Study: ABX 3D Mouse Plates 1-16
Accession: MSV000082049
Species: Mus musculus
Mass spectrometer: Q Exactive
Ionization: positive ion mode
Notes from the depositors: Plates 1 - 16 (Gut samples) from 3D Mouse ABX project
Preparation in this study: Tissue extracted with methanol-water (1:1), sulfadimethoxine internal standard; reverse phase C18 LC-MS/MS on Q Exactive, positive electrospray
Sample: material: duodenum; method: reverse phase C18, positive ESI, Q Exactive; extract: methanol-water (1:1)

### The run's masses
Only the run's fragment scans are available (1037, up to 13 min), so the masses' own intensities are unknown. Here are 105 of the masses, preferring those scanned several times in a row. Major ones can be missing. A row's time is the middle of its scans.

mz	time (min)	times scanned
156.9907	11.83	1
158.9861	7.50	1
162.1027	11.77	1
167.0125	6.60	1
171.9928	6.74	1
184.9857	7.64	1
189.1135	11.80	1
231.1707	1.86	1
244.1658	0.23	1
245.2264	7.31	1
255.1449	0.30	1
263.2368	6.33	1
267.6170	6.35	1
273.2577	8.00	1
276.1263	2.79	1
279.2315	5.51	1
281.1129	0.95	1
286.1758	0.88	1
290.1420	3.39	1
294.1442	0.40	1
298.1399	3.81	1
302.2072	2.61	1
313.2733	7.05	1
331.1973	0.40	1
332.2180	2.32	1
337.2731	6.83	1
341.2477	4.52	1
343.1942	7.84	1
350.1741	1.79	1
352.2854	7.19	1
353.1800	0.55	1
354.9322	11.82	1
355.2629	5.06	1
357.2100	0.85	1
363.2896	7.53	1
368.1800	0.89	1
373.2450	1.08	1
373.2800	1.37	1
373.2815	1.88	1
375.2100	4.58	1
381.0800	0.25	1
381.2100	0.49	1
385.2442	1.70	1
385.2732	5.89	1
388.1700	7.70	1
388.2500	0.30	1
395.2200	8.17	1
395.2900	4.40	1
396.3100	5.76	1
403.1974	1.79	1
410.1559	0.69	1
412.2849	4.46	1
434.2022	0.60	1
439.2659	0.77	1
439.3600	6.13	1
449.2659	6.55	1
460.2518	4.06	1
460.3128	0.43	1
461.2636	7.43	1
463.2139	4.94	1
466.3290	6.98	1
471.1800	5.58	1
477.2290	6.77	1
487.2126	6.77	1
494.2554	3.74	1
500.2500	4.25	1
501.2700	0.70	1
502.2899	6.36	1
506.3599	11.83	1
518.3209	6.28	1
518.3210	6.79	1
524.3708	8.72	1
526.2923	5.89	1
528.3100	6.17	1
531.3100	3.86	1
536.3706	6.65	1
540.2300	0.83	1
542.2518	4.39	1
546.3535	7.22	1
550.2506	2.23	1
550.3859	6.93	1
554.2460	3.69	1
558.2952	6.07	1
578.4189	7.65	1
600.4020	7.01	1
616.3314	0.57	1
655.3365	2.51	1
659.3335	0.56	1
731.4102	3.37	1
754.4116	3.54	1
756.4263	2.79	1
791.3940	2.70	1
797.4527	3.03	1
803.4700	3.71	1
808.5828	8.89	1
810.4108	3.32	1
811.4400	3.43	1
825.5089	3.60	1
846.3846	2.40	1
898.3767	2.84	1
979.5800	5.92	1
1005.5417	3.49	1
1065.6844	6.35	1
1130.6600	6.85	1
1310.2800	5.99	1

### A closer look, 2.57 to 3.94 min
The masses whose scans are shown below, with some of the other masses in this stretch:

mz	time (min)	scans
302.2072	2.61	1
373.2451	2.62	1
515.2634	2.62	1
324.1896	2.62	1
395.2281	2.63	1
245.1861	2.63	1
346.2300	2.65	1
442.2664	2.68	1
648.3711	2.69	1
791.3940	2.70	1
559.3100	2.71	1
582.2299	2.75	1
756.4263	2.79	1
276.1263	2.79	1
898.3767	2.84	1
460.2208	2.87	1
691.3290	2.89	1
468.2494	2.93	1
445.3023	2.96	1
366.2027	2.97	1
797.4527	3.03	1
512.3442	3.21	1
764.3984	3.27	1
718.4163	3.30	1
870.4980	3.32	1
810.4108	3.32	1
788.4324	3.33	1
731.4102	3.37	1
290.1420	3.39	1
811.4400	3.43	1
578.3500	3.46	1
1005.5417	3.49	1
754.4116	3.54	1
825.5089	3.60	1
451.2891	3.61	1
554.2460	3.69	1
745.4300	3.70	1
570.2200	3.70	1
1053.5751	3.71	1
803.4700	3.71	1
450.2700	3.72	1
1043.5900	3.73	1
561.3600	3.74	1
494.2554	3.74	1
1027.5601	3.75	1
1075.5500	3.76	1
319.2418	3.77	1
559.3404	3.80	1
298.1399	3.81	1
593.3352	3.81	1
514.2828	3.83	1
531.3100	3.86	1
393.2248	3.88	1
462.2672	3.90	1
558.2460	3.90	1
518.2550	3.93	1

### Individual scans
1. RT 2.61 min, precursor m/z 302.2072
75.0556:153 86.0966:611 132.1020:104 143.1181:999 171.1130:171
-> Likely formula C14H27N3O4 ([M+H]+, ion C14H28N3O4+). (p = 0.99).
Structure candidates for C14H27N3O4 [M+H]+, most likely first:
- Gly-Ile-Ile, CCC(C)C(NC(=O)C(NC(=O)CN)C(C)CC)C(=O)O, p=0.17
- Gly-Leu-Ile, CCC(C)C(NC(=O)C(CC(C)C)NC(=O)CN)C(=O)O, p=0.05
- Gly-Ile-Leu, CCC(C)C(NC(=O)CN)C(=O)NC(CC(C)C)C(=O)O, p=0.04
- other, p=0.74
Fragment ions:
- 75.0556 C2H7N2O+
- 86.0966 C5H12N+
- 132.1020 C6H14NO2+
- 143.1181 C7H15N2O+
- 171.1130 C8H15N2O2+

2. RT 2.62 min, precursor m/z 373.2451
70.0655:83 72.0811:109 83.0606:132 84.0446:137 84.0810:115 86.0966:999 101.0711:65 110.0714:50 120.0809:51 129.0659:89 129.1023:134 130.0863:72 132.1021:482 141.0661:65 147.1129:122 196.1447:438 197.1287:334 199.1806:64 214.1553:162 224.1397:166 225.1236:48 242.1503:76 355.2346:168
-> Likely formula C17H32N4O5 ([M+H]+, ion C17H33N4O5+). (p = 0.98).
Structure candidates for C17H32N4O5 [M+H]+, most likely first:
- Gln-Ile-Leu, CCC(C)C(NC(=O)C(N)CCC(N)=O)C(=O)NC(CC(C)C)C(=O)O, p=0.08
- Gln-Leu-Ile, CCC(C)C(NC(=O)C(CC(C)C)NC(=O)C(N)CCC(N)=O)C(=O)O, p=0.05
- Gln-Leu-Leu, CC(C)CC(NC(=O)C(CC(C)C)NC(=O)C(N)CCC(N)=O)C(=O)O, p=0.05
- other, p=0.82
Fragment ions:
- 70.0655 C4H8N+
- 72.0811 C4H10N+
- 83.0606 C4H7N2+
- 84.0446 C4H6NO+
- 84.0810 C5H10N+
- 86.0966 C5H12N+
- 101.0711 C4H9N2O+
- 110.0714 C5H8N3+
- 120.0809 C8H10N+
- 129.0659 C5H9N2O2+
- 129.1023 C6H13N2O+
- 130.0863 C6H12NO2+
- 132.1021 C6H14NO2+
- 141.0661 C6H9N2O2+
- 147.1129 C6H15N2O2+
- 196.1447 C10H18N3O+
- 197.1287 C10H17N2O2+
- 199.1806 C11H23N2O+
- 214.1553 C10H20N3O2+
- 224.1397 C11H18N3O2+
- 225.1236 C11H17N2O3+
- 242.1503 C11H20N3O3+
- 355.2346 C17H31N4O4+ loss of H2O

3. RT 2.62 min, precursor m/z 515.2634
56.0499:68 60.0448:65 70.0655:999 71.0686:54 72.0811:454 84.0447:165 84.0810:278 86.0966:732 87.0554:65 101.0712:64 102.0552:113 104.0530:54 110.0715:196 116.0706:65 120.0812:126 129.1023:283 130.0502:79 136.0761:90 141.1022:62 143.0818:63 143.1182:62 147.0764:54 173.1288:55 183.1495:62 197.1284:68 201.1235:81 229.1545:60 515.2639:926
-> Likely formula C28H36N4O4 ([M+Na]+, ion C28H36N4NaO4+). This ion alone may not settle the call. (p = 0.73).
Fragment ions:
- 56.0499 C3H6N+
- 60.0448 C2H6NO+
- 70.0655 C4H8N+
- 72.0811 C4H10N+
- 84.0447 C4H6NO+
- 84.0810 C5H10N+
- 86.0966 C5H12N+
- 87.0554 C3H7N2O+
- 101.0712 C4H9N2O+
- 102.0552 C4H8NO2+
- 110.0715 C5H8N3+
- 116.0706 C5H10NO2+
- 120.0812 C8H10N+
- 129.1023 C6H13N2O+
- 130.0502 C5H8NO3+
- 136.0761 C8H10NO+
- 141.1022 C7H13N2O+
- 143.0818 C6H11N2O2+
- 143.1182 C7H15N2O+
- 147.0764 C5H11N2O3+
- 173.1288 C8H17N2O2+
- 183.1495 C10H19N2O+
- 197.1284 C10H17N2O2+
- 201.1235 C9H17N2O3+
- 229.1545 C11H21N2O3+
- 515.2639 C28H36N4NaO4+ precursor

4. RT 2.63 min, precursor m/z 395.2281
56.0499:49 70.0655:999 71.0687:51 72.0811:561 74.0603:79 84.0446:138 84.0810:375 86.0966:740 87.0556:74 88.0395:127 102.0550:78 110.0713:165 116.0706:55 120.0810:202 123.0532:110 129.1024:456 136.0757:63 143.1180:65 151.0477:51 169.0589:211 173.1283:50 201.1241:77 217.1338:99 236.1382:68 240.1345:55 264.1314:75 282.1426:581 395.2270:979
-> Elutes with scan 2, and the two masses fit one molecule, C17H32N4O5, as [M+H]+ there and [M+Na]+ here. That would make the ion C17H32N4NaO5+.
Fragment ions:
- 56.0499 C3H6N+
- 70.0655 C4H8N+
- 72.0811 C4H10N+
- 74.0603 C3H8NO+
- 84.0446 C4H6NO+
- 84.0810 C5H10N+
- 86.0966 C5H12N+
- 87.0556 C3H7N2O+
- 88.0395 C3H6NO2+
- 102.0550 C4H8NO2+
- 110.0713 C5H8N3+
- 116.0706 C5H10NO2+
- 120.0810 C8H10N+
- 123.0532 C4H8N2NaO+
- 129.1024 C6H13N2O+
- 136.0757 C8H10NO+
- 143.1180 C7H15N2O+
- 151.0477 C5H8N2NaO2+
- 169.0589 C5H10N2NaO3+
- 173.1283 C8H17N2O2+
- 201.1241 C9H17N2O3+
- 217.1338 C13H17N2O+
- 240.1345 C11H18N3O3+
- 264.1314 C11H19N3NaO3+
- 282.1426 C11H21N3NaO4+
- 395.2270 C17H32N4NaO5+ precursor

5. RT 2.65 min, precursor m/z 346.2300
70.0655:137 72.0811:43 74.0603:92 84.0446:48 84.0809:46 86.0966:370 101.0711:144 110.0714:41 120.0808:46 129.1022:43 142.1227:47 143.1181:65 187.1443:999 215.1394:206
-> Low-mass fragments fit 143.1181 C7H15N2O+, 101.0711 C4H9N2O+, 86.0966 C5H12N+, 74.0603 C3H8NO+, 70.0655 C4H8N+. Commonly read as 86.0966 (leucine or isoleucine immonium), though other structures fit. No formula scored well. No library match.

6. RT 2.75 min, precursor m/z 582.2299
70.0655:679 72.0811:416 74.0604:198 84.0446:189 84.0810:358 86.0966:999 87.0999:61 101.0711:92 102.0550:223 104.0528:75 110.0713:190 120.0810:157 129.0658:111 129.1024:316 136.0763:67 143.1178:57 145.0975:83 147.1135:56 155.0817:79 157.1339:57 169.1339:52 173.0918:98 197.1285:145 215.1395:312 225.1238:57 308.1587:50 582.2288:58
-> Low-mass fragments fit 173.0918 C7H13N2O3+, 169.1339 C9H17N2O+, 157.1339 C8H17N2O+, 155.0817 C7H11N2O2+, 145.0975 C6H13N2O2+, 143.1178 C7H15N2O+, 136.0763 C8H10NO+, 129.1024 C6H13N2O+, 129.0658 C5H9N2O2+, 120.0810 C8H10N+, 110.0713 C5H8N3+, 102.0550 C4H8NO2+, 101.0711 C4H9N2O+, 86.0966 C5H12N+, 84.0810 C5H10N+, 84.0446 C4H6NO+, 74.0604 C3H8NO+, 72.0811 C4H10N+, 70.0655 C4H8N+. Commonly read as 120.0810 (phenylalanine immonium), 110.0713 (histidine immonium), 86.0966 (leucine or isoleucine immonium), though other structures fit. Candidate ion formulas, none certain: C26H36N3O12+ 0.25. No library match.

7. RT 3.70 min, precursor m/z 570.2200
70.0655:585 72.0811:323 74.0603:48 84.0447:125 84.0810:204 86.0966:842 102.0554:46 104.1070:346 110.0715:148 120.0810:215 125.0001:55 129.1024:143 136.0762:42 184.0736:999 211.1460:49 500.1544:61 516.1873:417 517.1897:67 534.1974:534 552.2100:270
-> Neutral losses: H2O to 552.2100, 3 H2O to 516.1873. Low-mass fragments fit 129.1024 C6H13N2O+, 120.0810 C8H10N+, 110.0715 C5H8N3+, 104.1070 C5H14NO+, 86.0966 C5H12N+, 84.0810 C5H10N+, 84.0447 C4H6NO+, 72.0811 C4H10N+, 70.0655 C4H8N+. Commonly read as 120.0810 (phenylalanine immonium), 104.1070 (choline), 84.0810 (lysine or pipecolate immonium), though other structures fit. Candidate ion formulas, none certain: C27H32N5O9+ 0.15. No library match.

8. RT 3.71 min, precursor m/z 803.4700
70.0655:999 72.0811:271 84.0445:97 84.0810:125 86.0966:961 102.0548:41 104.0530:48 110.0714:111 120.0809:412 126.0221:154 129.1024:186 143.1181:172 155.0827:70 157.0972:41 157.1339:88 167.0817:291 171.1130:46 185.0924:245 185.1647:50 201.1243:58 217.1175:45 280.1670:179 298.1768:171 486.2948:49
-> Low-mass fragments fit 167.0817 C8H11N2O2+, 157.1339 C8H17N2O+, 143.1181 C7H15N2O+, 129.1024 C6H13N2O+, 120.0809 C8H10N+, 110.0714 C5H8N3+, 86.0966 C5H12N+, 84.0810 C5H10N+, 84.0445 C4H6NO+, 72.0811 C4H10N+, 70.0655 C4H8N+. Commonly read as 120.0809 (phenylalanine immonium), 86.0966 (leucine or isoleucine immonium), 70.0655 (proline immonium), though other structures fit. No formula scored well. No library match.

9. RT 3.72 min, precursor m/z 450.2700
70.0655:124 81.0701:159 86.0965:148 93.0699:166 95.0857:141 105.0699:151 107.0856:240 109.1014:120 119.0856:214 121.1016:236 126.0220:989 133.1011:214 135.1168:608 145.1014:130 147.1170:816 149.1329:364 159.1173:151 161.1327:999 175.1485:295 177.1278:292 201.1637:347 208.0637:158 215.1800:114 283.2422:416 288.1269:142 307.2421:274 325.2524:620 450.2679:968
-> [M+H-2H2O]+ of C25H43NO6S; a weak lead is CC(CC(=O)NCCS(=O)(=O)O)C1CCC2C3C(O)CC4CC(O)CCC4(C)C3CCC12C or something close to it. (p = 0.68).
Fragment ions:
- 70.0655 C4H8N+
- 81.0701 C6H9+
- 86.0965 C5H12N+
- 93.0699 C7H9+
- 95.0857 C7H11+
- 105.0699 C8H9+
- 107.0856 C8H11+
- 109.1014 C8H13+
- 119.0856 C9H11+
- 121.1016 C9H13+
- 126.0220 C2H8NO3S+
- 133.1011 C10H13+
- 135.1168 C10H15+
- 145.1014 C11H13+
- 147.1170 C11H15+
- 149.1329 C11H17+
- 159.1173 C12H15+
- 161.1327 C12H17+
- 175.1485 C13H19+
- 177.1278 C12H17O+
- 201.1637 C15H21+
- 208.0637 C7H14NO4S+
- 215.1800 C16H23+
- 283.2422 C21H31+
- 288.1269 C13H22NO4S+
- 307.2421 C23H31+
- 325.2524 C23H33O+
- 450.2679 C25H40NO4S+ precursor

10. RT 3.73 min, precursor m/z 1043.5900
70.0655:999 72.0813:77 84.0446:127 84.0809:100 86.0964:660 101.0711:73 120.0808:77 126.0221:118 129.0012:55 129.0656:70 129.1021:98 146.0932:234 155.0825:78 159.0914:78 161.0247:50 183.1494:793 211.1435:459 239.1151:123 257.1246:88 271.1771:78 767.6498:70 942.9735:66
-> Tentative composition C49H79N12O13+. This ion alone may not settle the call. (p = 0.77).
Fragment ions:
- 70.0655 C4H8N+
- 72.0813 C4H10N+
- 84.0446 C4H6NO+
- 84.0809 C5H10N+
- 86.0964 C5H12N+
- 101.0711 C4H9N2O+
- 120.0808 C8H10N+
- 129.0656 C5H9N2O2+
- 129.1021 C6H13N2O+
- 146.0932 C5H12N3O2+
- 155.0825 C7H11N2O2+
- 159.0914 C10H11N2+
- 183.1494 C10H19N2O+
- 211.1435 C11H19N2O2+
- 257.1246 C10H17N4O4+
- 271.1771 C12H23N4O3+

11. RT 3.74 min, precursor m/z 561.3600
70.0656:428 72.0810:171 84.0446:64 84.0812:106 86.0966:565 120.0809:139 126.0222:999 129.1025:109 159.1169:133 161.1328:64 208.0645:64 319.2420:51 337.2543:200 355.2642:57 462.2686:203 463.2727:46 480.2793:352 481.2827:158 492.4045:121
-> Tentative composition C28H53N2O7S+. (p = 0.68). Likely class: Steroids and steroid derivatives.
Structure candidates for C28H49NO7S [M+NH4]+, most likely first:
- CCC1C(O)C2C3CCC(C(C)CCC(=O)NCCS(=O)(=O)O)C3(C)CC(O)C2C2(C)CCC(O)CC12, p=0.10
- COC1(OC)CCC2(C)C(CC(O)C3C2CCC2(C)C(C(C)CCC(=O)NCCS(=O)(=O)O)CCC32)C1 (in silico), p=0.06
- other, p=0.84
Fragment ions:
- 70.0656 C4H8N+
- 72.0810 C4H10N+
- 84.0446 C4H6NO+
- 84.0812 C5H10N+
- 86.0966 C5H12N+
- 120.0809 C8H10N+
- 126.0222 C2H8NO3S+
- 129.1025 C6H13N2O+
- 159.1169 C12H15+
- 161.1328 C12H17+
- 208.0645 C7H14NO4S+
- 319.2420 C16H35N2O2S+
- 462.2686 C26H40NO4S+
- 480.2793 C26H42NO5S+

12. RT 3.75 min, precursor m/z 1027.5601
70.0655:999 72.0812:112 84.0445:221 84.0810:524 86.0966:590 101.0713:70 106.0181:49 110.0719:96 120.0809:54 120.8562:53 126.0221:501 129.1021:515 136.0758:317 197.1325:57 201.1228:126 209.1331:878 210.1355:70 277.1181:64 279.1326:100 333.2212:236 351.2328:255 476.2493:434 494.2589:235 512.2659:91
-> Likely formula C26H43NO7S ([2M+H]+, ion C52H87N2O14S2+). This ion alone may not settle the call. (p = 0.76).
Fragment ions:
- 70.0655 C4H8N+
- 72.0812 C4H10N+
- 84.0445 C4H6NO+
- 84.0810 C5H10N+
- 86.0966 C5H12N+
- 101.0713 C4H9N2O+
- 120.0809 C8H10N+
- 126.0221 C2H8NO3S+
- 129.1021 C6H13N2O+
- 136.0758 C8H10NO+
- 197.1325 C15H17+
- 201.1228 C9H17N2O3+
- 209.1331 C16H17+
- 277.1181 C14H17N2O4+

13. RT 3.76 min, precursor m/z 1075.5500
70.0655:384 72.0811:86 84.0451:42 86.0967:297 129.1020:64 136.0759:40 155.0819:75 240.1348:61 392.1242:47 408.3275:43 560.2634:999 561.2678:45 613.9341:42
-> Low-mass fragments fit 155.0819 C7H11N2O2+, 86.0967 C5H12N+, 72.0811 C4H10N+, 70.0655 C4H8N+. Commonly read as 86.0967 (leucine or isoleucine immonium), 70.0655 (proline immonium), though other structures fit. No formula scored well. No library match.

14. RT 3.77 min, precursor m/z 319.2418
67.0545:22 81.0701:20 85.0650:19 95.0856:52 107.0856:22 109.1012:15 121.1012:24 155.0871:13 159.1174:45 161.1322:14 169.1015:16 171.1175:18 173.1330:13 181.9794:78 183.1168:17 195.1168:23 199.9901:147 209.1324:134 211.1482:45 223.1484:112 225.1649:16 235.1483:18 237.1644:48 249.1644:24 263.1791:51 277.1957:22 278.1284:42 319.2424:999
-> Tentative composition C24H31+. This scan alone may not settle the call. (p = 0.69).
Fragment ions:
- 67.0545 C5H7+
- 81.0701 C6H9+
- 95.0856 C7H11+
- 107.0856 C8H11+
- 109.1012 C8H13+
- 121.1012 C9H13+
- 159.1174 C12H15+
- 161.1322 C12H17+
- 169.1015 C13H13+
- 171.1175 C13H15+
- 173.1330 C13H17+
- 183.1168 C14H15+
- 195.1168 C15H15+
- 209.1324 C16H17+
- 211.1482 C16H19+
- 223.1484 C17H19+ loss of C7H12
- 225.1649 C17H21+ loss of C7H10
- 235.1483 C18H19+ loss of C6H12
- 237.1644 C18H21+ loss of C6H10
- 249.1644 C19H21+ loss of C5H10
- 263.1791 C20H23+ loss of C4H8
- 277.1957 C21H25+ loss of C3H6
- 319.2424 C24H31+ precursor

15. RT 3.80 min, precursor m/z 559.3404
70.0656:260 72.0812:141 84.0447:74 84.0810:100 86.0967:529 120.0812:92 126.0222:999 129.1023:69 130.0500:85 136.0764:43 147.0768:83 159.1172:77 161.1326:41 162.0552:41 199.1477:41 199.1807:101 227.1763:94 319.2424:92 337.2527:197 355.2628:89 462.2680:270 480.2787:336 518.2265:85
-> Low-mass fragments fit 159.1172 C12H15+, 147.0768 C5H11N2O3+, 130.0500 C5H8NO3+, 129.1023 C6H13N2O+, 120.0812 C8H10N+, 86.0967 C5H12N+, 84.0810 C5H10N+, 84.0447 C4H6NO+, 72.0812 C4H10N+, 70.0656 C4H8N+. Commonly read as 86.0967 (leucine or isoleucine immonium), 70.0656 (proline immonium), though other structures fit. Candidate ion formulas, none certain: C28H51N2O7S+ 0.10. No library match.

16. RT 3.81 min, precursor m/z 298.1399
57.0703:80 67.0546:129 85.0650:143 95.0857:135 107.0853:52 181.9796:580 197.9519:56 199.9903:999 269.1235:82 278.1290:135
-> Low-mass fragments fit 107.0853 C8H11+, 95.0857 C7H11+, 85.0650 C5H9O+, 67.0546 C5H7+, 57.0703 C4H9+. No formula scored well. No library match.

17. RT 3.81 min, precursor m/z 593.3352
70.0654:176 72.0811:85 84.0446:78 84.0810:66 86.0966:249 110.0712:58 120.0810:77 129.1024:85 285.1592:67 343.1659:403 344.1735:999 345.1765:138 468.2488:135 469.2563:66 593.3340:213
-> Likely formula C33H44N4O6 ([M+H]+, ion C33H45N4O6+). (p = 0.72).
Structure candidates for C33H44N4O6 [M+H]+, most likely first:
- CCC1=C(C)C(Cc2[nH]c(C=C3N=C(CC4NC(=O)C(C)C4CC)C(C)=C3CCC(=O)O)c(CCC(=O)O)c2C)NC1=O (in silico), p=0.16
- other, p=0.84
Fragment ions:
- 70.0654 C4H8N+
- 72.0811 C4H10N+
- 84.0446 C4H6NO+
- 84.0810 C5H10N+
- 86.0966 C5H12N+
- 110.0712 C5H8N3+
- 120.0810 C8H10N+
- 129.1024 C6H13N2O+
- 285.1592 C17H21N2O2+
- 343.1659 C19H23N2O4+
- 344.1735 C19H24N2O4+•
- 468.2488 C26H34N3O5+
- 593.3340 C33H45N4O6+ precursor

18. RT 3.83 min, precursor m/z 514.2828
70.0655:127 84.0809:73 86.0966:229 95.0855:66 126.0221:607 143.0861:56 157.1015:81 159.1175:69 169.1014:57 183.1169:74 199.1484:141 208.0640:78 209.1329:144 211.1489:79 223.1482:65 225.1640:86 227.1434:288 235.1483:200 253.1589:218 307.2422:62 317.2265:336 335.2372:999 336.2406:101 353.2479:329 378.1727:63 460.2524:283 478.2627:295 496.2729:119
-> [M+H]+ of C26H43NO7S; best candidate, uncertain: 7-oxo-taurodeoxycholate, CC(CCC(=O)NCCS(=O)(=O)O)C1CCC2C3C(=O)CC4CC(O)CCC4(C)C3CC(O)C12C. (p = 0.54).
Structure candidates for C26H43NO7S [M+H]+, most likely first:
- 7-oxo-taurodeoxycholate, CC(CCC(=O)NCCS(=O)(=O)O)C1CCC2C3C(=O)CC4CC(O)CCC4(C)C3CC(O)C12C, p=0.54
- other, p=0.46
Fragment ions:
- 70.0655 C4H8N+
- 84.0809 C5H10N+
- 86.0966 C5H12N+
- 95.0855 C7H11+
- 126.0221 C2H8NO3S+
- 143.0861 C11H11+
- 157.1015 C12H13+
- 159.1175 C12H15+
- 169.1014 C13H13+
- 183.1169 C14H15+
- 199.1484 C15H19+
- 208.0640 C7H14NO4S+
- 209.1329 C16H17+
- 211.1489 C16H19+
- 223.1482 C17H19+
- 225.1640 C17H21+
- 227.1434 C16H19O+
- 235.1483 C18H19+
- 253.1589 C18H21O+
- 307.2422 C23H31+
- 317.2265 C24H29+
- 335.2372 C24H31O+
- 353.2479 C24H33O2+
- 460.2524 C26H38NO4S+ loss of 3 H2O
- 478.2627 C26H40NO5S+ loss of 2 H2O
- 496.2729 C26H42NO6S+ loss of H2O

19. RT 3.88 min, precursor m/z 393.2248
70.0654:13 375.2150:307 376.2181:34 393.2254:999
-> [M+Na]+ of C20H34O6; best candidate, uncertain: 6-keto-PGF1a, CCCCCC(O)C=CC1C(O)CC(O)C1CC(=O)CCCCC(=O)O. (p = 0.70).
Structure candidates for C20H34O6 [M+Na]+, most likely first:
- 6-keto-PGF1a, CCCCCC(O)C=CC1C(O)CC(O)C1CC(=O)CCCCC(=O)O, p=0.70
- grayanotoxin III, CC1(O)CC23CC(O)C4(O)C(CC(O)C4(C)C)C(C)(O)C2CCC1C3O, p=0.05
- CC1(O)CC23CC1CCC2C(C)(O)C1CC(O)C(C)(C)C1(O)C(O)C3O, p=0.04
- Kalmanol, CC1(O)CC2(O)CC(O)C3(O)C(CC(O)C3(C)C)C(C)(O)C3CCC1C32, p=0.03
- other, p=0.18
Fragment ions:
- 375.2150 C20H32NaO5+ loss of H2O
- 393.2254 C20H34NaO6+ precursor

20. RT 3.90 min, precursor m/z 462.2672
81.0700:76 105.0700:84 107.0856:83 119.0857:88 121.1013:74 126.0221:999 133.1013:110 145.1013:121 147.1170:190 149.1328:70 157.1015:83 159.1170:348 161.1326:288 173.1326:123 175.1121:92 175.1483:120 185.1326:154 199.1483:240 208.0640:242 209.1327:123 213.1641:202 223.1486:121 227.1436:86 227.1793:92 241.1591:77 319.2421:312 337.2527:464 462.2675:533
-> Tentative composition C26H40NO4S+. (p = 0.64).
Fragment ions:
- 81.0700 C6H9+
- 105.0700 C8H9+
- 107.0856 C8H11+
- 119.0857 C9H11+
- 121.1013 C9H13+
- 126.0221 C2H8NO3S+
- 133.1013 C10H13+
- 145.1013 C11H13+
- 147.1170 C11H15+
- 149.1328 C11H17+
- 157.1015 C12H13+
- 159.1170 C12H15+
- 161.1326 C12H17+
- 173.1326 C13H17+
- 175.1121 C12H15O+
- 175.1483 C13H19+
- 185.1326 C14H17+
- 199.1483 C15H19+
- 208.0640 C7H14NO4S+
- 209.1327 C16H17+
- 213.1641 C16H21+
- 223.1486 C17H19+
- 227.1436 C16H19O+
- 227.1793 C17H23+
- 241.1591 C17H21O+
- 319.2421 C24H31+
- 337.2527 C24H33O+
- 462.2675 C26H40NO4S+ precursor

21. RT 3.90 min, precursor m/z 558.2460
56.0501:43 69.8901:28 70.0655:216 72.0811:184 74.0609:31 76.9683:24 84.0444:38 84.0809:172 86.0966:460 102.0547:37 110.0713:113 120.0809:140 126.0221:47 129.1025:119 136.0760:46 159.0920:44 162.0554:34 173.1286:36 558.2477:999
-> Elutes with scan 18, and the two masses fit one molecule, C26H43NO7S, as [M+H]+ there and [M+2Na-H]+ here. Going by this scan only: Low-mass fragments fit 173.1286 C8H17N2O2+, 159.0920 C10H11N2+, 136.0760 C8H10NO+, 129.1025 C6H13N2O+, 120.0809 C8H10N+, 110.0713 C5H8N3+, 102.0547 C4H8NO2+, 86.0966 C5H12N+, 84.0809 C5H10N+, 84.0444 C4H6NO+, 72.0811 C4H10N+, 70.0655 C4H8N+, 56.0501 C3H6N+. Commonly read as 120.0809 (phenylalanine immonium), 110.0713 (histidine immonium), 86.0966 (leucine or isoleucine immonium), though other structures fit. No formula scored well. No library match.

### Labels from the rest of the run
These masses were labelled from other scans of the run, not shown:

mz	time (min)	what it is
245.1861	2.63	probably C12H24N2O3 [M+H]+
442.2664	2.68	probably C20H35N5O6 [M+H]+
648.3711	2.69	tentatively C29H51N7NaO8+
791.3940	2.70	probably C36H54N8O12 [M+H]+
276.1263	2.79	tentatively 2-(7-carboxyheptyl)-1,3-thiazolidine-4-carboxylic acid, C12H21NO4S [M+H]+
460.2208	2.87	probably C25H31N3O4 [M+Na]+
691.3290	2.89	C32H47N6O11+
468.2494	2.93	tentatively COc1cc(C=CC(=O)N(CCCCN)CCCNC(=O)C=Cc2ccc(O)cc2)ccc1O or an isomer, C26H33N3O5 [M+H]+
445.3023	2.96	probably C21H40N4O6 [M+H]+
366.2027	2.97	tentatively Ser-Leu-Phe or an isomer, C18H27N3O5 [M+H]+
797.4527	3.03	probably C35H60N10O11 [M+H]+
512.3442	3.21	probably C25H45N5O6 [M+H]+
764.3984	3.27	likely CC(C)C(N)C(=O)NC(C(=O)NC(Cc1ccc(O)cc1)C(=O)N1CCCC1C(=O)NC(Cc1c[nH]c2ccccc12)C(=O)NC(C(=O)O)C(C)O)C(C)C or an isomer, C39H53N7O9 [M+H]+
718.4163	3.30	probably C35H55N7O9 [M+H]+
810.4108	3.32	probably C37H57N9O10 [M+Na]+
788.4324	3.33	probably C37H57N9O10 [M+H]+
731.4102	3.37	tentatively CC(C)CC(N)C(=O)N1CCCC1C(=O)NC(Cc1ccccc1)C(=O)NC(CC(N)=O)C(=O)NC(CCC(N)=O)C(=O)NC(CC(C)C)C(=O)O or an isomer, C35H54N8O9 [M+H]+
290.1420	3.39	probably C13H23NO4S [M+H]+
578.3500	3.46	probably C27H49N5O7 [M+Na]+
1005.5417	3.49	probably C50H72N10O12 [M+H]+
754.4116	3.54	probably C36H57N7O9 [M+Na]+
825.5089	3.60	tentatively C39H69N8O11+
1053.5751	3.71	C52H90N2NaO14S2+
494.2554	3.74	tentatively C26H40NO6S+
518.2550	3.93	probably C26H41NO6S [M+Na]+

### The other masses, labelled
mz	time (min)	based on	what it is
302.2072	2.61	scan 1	probably C14H27N3O4 [M+H]+
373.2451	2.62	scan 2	probably C17H32N4O5 [M+H]+
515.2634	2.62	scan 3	probably C28H36N4O4 [M+Na]+
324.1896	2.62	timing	probably [M+Na]+ of the molecule that gives 302.2072 (C14H27N3O4)
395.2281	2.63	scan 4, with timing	probably [M+Na]+ of the molecule that gives 373.2451 (C17H32N4O5)
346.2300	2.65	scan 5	unlabelled
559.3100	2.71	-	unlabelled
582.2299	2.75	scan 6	unlabelled
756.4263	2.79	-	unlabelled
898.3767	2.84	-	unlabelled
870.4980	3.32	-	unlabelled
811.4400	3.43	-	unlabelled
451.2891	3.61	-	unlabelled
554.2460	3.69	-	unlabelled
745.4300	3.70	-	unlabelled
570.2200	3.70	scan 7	unlabelled
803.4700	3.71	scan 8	unlabelled
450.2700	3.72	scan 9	tentatively CC(CC(=O)NCCS(=O)(=O)O)C1CCC2C3C(O)CC4CC(O)CCC4(C)C3CCC12C or an isomer, C25H43NO6S [M+H-2H2O]+
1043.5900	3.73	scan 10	tentatively C49H79N12O13+
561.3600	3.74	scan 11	tentatively C28H53N2O7S+
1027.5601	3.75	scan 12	probably C26H43NO7S [2M+H]+
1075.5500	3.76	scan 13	unlabelled
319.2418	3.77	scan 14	tentatively C24H31+
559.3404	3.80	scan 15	unlabelled
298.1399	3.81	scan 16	unlabelled
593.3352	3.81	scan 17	probably C33H44N4O6 [M+H]+
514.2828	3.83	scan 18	tentatively 7-oxo-taurodeoxycholate, C26H43NO7S [M+H]+
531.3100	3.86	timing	probably [M+NH4]+ of the molecule that gives 514.2828 (tentatively 7-oxo-taurodeoxycholate)
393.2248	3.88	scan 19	tentatively 6-keto-PGF1a, C20H34O6 [M+Na]+
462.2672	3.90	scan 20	tentatively C26H40NO4S+
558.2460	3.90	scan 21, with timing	probably [M+2Na-H]+ of the molecule that gives 514.2828 (tentatively 7-oxo-taurodeoxycholate)

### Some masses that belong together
- At 2.61 min, 2 masses probably come from one molecule, C14H27N3O4: 302.2072 [M+H]+ and 324.1896 [M+Na]+.
- At 2.62 min, 2 masses probably come from one molecule, C17H32N4O5: 373.2451 [M+H]+ and 395.2281 [M+Na]+.
- At 3.83 min, 3 masses probably come from one molecule, tentatively 7-oxo-taurodeoxycholate (C26H43NO7S): 514.2828 [M+H]+, 531.3100 [M+NH4]+ and 558.2460 [M+2Na-H]+.